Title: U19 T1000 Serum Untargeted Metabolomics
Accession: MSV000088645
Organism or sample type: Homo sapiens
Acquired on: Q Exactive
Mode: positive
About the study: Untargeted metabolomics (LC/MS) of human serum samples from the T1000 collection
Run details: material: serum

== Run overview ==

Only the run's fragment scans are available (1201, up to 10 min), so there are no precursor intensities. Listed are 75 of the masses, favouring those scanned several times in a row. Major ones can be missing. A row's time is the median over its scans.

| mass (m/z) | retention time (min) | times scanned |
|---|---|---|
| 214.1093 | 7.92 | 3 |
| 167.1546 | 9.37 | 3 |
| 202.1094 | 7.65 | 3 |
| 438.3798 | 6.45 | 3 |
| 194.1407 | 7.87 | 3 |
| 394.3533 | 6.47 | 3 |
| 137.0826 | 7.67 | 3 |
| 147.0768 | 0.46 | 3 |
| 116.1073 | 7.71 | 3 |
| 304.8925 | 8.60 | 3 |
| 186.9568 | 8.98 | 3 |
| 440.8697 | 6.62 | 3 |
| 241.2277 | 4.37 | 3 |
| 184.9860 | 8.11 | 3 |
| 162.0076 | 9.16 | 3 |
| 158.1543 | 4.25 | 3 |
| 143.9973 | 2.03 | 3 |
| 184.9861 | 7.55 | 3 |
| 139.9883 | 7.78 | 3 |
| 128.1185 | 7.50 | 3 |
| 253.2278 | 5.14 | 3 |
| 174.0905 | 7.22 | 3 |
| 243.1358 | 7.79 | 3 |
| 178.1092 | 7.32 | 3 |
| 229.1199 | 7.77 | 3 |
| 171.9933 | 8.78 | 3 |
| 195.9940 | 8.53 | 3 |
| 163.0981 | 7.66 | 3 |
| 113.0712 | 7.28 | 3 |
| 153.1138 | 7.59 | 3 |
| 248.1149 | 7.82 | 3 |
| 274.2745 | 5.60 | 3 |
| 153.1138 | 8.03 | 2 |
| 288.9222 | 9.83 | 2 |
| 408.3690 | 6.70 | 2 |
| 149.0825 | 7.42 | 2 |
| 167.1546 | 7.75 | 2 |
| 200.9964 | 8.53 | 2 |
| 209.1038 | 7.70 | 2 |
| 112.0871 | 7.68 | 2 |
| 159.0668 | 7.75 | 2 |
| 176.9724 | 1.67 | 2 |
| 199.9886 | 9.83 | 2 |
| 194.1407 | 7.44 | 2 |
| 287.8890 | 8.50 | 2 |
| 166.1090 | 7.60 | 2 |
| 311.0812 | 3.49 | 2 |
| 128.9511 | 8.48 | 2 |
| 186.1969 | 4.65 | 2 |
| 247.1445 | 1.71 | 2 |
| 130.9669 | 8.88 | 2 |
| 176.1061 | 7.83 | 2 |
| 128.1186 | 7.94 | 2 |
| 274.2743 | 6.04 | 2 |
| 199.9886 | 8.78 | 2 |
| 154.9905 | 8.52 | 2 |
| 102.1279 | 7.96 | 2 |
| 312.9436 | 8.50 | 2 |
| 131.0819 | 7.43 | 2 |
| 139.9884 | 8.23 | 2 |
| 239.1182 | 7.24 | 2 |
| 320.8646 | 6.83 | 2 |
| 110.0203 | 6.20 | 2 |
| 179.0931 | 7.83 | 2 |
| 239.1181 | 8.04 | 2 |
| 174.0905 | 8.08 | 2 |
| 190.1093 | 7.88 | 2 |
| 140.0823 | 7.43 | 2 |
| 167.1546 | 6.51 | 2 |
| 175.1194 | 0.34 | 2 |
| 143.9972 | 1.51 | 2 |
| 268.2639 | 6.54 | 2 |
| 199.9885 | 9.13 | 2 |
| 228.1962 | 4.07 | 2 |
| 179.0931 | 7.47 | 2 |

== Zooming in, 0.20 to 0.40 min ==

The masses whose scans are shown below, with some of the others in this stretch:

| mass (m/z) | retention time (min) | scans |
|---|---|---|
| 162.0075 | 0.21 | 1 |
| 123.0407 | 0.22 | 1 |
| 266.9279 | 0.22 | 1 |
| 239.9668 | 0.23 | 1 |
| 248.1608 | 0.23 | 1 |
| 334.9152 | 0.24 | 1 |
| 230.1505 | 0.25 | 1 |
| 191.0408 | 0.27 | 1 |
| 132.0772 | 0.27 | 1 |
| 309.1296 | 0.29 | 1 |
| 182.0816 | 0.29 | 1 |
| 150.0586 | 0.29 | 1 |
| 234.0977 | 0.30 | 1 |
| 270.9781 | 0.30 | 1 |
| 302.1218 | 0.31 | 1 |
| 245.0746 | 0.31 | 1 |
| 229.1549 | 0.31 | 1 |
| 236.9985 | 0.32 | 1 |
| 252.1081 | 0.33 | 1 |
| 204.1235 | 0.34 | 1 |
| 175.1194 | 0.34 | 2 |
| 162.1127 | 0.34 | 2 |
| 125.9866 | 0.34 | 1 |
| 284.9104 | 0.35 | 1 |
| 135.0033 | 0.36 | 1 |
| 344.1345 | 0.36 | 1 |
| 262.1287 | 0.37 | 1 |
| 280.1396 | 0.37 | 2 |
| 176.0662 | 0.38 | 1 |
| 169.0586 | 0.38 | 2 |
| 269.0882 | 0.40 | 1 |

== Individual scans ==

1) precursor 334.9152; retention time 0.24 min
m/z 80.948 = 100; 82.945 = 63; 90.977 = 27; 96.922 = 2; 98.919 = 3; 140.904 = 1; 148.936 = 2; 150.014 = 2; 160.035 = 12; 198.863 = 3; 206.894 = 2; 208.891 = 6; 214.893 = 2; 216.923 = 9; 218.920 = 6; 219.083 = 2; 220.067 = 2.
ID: Reads as inorganic or metal-containing ion. (p = 0.80)

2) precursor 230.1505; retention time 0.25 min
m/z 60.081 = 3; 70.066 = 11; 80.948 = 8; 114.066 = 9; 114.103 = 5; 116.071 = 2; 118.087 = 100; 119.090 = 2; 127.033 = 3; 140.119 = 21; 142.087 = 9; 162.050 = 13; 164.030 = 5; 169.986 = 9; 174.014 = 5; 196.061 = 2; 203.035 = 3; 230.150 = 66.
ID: Tentative composition C10H20N3O3+. Another ion of the same compound would help confirm this. (p = 0.50).
Assigned peaks: 230.150 C10H20N3O3+ precursor; 142.087 C7H12NO2+; 140.119 C7H14N3+; 118.087 C5H12NO2+; 114.103 C5H12N3+; 114.066 C4H8N3O+; 70.066 C4H8N+

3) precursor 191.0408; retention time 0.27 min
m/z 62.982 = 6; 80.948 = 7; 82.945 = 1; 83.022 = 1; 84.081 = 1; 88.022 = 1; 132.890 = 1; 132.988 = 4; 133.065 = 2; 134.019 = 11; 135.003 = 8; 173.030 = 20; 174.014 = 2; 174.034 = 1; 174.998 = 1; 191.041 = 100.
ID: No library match. No formula scored well. Precursor loses NH3 to 174.014, H2O to 173.030.

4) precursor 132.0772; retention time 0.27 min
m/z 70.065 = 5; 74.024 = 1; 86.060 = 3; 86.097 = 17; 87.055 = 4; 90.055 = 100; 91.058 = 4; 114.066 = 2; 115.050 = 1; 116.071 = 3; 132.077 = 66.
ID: [M+H]+ of C4H9N3O2, probably Creatine, CN(CC(=O)O)C(=N)N. (p = 0.89). Class: Carboxylic acids and derivatives.
Assigned peaks: 132.077 C4H10N3O2+ precursor; 90.055 C3H8NO2+
Possible structures for C4H9N3O2 [M+H]+ (probability): Creatine, CN(CC(=O)O)C(=N)N, p=0.89; something else, p=0.11

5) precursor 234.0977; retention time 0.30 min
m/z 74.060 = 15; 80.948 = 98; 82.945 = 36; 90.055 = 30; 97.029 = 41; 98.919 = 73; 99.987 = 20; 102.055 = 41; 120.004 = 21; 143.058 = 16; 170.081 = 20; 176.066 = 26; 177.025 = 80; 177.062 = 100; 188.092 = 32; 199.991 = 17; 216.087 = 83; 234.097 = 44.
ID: Tentative composition C9H16NO6+. Another ion of the same compound would help confirm this.

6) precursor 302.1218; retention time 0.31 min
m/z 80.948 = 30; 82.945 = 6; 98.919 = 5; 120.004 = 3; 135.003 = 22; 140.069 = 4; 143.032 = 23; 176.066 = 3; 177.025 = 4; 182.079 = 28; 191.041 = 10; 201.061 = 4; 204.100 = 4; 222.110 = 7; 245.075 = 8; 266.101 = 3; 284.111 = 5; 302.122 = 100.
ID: Composition C11H21NNaO7+; not identified further. (p = 0.93).
Assigned peaks: 302.122 C11H21NNaO7+ precursor; 284.111 C11H19NNaO6+; 222.110 C10H17NNaO3+; 182.079 C7H13NNaO3+; 143.032 C4H8NaO4+; 140.069 C5H11NNaO2+

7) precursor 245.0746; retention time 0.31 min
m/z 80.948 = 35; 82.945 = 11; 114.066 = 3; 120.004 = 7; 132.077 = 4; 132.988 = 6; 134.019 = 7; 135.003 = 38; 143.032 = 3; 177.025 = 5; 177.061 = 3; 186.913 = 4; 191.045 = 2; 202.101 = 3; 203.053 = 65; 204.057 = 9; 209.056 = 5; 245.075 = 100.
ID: Tentative composition C7H14N2NaO6+. (p = 0.70).
Assigned peaks: 245.075 C7H14N2NaO6+ precursor; 203.053 C6H12NaO6+; 143.032 C4H8NaO4+; 135.003 C2H3N2O5+; 132.988 C2HN2O5+
Possible structures for C7H14N2O6 [M+Na]+ (probability): NC(=O)NC1OC(CO)C(O)C(O)C1O, p=0.33; something else, p=0.67

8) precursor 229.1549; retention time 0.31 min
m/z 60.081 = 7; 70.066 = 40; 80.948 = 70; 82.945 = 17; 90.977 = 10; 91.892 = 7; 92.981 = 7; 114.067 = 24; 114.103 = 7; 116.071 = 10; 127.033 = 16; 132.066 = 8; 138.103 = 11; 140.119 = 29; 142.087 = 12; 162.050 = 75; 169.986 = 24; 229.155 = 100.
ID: Tentative composition C11H21N2O3+. This scan alone may not settle the call.

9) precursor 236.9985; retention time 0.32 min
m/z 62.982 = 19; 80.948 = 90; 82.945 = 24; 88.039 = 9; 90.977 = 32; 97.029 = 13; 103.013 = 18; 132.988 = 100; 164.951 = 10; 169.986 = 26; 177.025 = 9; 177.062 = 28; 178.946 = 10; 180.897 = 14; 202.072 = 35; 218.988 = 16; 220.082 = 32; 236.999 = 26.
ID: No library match. No formula scored well. Precursor loses H2O to 218.988.

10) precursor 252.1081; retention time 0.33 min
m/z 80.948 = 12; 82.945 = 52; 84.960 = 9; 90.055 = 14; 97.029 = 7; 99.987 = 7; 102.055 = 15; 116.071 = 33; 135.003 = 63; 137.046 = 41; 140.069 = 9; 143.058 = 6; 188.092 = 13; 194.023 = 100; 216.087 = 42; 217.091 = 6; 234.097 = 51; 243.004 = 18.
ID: C9H18NO7+; most likely C9H17NO7 as [M+H]+. No structure assigned. Much of the strong signal is not assigned to this ion.

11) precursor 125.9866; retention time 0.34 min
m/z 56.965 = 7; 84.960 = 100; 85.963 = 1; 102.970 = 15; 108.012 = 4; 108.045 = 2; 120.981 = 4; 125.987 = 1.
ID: Probably not a sample metabolite as such: calcium adduct ion, CaC3H4NO2+. (p = 0.65)

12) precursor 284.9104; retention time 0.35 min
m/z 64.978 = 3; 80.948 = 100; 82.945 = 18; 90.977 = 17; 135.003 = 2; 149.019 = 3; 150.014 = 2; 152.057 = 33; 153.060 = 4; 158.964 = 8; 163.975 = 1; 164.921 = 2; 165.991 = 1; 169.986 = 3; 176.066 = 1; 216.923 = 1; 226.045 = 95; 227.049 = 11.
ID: Probably not a sample metabolite as such: salt cluster ion, C3H3O6ClNa5+. (p = 0.92)

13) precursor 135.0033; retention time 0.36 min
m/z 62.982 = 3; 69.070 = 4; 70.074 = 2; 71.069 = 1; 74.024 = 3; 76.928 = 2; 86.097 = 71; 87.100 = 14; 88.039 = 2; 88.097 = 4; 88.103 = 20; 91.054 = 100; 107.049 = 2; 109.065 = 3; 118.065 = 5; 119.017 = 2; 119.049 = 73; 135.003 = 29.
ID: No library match. No formula scored well.

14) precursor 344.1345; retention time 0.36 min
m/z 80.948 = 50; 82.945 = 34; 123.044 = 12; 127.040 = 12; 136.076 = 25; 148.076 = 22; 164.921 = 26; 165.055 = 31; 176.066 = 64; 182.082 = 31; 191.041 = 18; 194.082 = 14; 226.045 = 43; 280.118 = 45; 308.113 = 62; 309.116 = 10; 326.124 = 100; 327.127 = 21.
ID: [M+H]+ of C15H21NO8; probably N-Fructosyl tyrosine, O=C(O)C(Cc1ccc(O)cc1)NCC1(O)OC(CO)C(O)C1O or a near isomer. (p = 0.85). Class: Carboxylic acids and derivatives.
Assigned peaks: 326.124 C15H20NO7+; 308.113 C15H18NO6+; 280.118 C14H18NO5+; 194.082 C10H12NO3+; 182.082 C9H12NO3+; 165.055 C9H9O3+; 148.076 C9H10NO+; 136.076 C8H10NO+; 127.040 C6H7O3+; 123.044 C7H7O2+
Possible structures for C15H21NO8 [M+H]+ (probability): N-Fructosyl tyrosine, O=C(O)C(Cc1ccc(O)cc1)NCC1(O)OC(CO)C(O)C1O, p=0.25; N-(1-deoxy-fructopyranos-1-yl)-tyrosine betaine, O=C(O)C(Cc1ccc(O)cc1)NCC1(O)OCC(O)C(O)C1O, p=0.17; O=C(O)C(Cc1ccc(O)cc1)NCC(=O)C(O)C(O)C(O)CO, p=0.03; something else, p=0.55

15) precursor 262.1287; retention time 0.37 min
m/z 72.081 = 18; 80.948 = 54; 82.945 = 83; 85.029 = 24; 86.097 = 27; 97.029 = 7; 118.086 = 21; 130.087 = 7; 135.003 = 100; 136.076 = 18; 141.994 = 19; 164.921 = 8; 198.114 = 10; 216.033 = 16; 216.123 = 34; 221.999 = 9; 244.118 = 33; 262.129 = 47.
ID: Tentative composition C11H20NO6+. This scan alone may not settle the call. Much of the strong signal is not assigned to this ion.

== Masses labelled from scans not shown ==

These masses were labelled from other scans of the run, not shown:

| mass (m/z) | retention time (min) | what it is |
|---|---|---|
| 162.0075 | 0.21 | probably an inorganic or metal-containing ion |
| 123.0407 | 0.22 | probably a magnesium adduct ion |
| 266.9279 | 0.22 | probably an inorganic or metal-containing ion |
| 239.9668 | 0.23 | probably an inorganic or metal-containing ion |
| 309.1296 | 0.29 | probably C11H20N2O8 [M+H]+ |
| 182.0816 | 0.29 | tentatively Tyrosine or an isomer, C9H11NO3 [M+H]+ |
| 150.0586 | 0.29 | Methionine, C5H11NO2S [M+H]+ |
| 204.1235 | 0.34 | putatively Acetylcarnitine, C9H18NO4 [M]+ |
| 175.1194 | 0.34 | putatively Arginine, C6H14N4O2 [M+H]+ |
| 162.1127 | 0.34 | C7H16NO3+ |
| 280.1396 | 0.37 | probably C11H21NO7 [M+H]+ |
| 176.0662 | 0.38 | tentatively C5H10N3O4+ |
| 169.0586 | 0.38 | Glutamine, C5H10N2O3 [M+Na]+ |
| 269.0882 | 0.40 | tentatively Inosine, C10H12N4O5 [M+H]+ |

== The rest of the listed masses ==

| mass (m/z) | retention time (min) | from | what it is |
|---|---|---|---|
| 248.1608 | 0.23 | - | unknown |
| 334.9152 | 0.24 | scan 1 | probably an inorganic or metal-containing ion |
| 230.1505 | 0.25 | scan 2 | tentatively C10H20N3O3+ |
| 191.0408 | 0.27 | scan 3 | unknown |
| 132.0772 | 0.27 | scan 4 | likely Creatine, C4H9N3O2 [M+H]+ |
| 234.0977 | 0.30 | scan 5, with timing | probably [M+H-H2O]+ of the molecule that gives 252.1081 (C9H17NO7) |
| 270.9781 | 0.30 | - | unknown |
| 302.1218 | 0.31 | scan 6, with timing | probably [M+Na]+ of the molecule that gives 280.1396 (C11H21NO7) |
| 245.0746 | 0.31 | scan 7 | tentatively C7H14N2NaO6+ |
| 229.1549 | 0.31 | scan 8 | tentatively C11H21N2O3+ |
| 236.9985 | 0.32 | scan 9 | unknown |
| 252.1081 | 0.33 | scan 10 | probably C9H17NO7 [M+H]+ (the spectrum may be mixed) |
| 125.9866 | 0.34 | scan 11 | probably a calcium adduct ion |
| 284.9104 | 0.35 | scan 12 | probably a salt cluster ion |
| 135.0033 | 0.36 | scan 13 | unknown |
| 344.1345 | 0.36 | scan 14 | likely N-Fructosyl tyrosine or an isomer, C15H21NO8 [M+H]+ |
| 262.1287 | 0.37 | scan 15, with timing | probably [M+H-H2O]+ of the molecule that gives 280.1396 (C11H21NO7) |

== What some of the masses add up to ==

- At 0.33 min, 2 masses probably come from one molecule, C9H17NO7: 252.1081 [M+H]+ and 234.0977 [M+H-H2O]+.
- At 0.37 min, 3 masses probably come from one molecule, C11H21NO7: 280.1396 [M+H]+, 302.1218 [M+Na]+ and 262.1287 [M+H-H2O]+.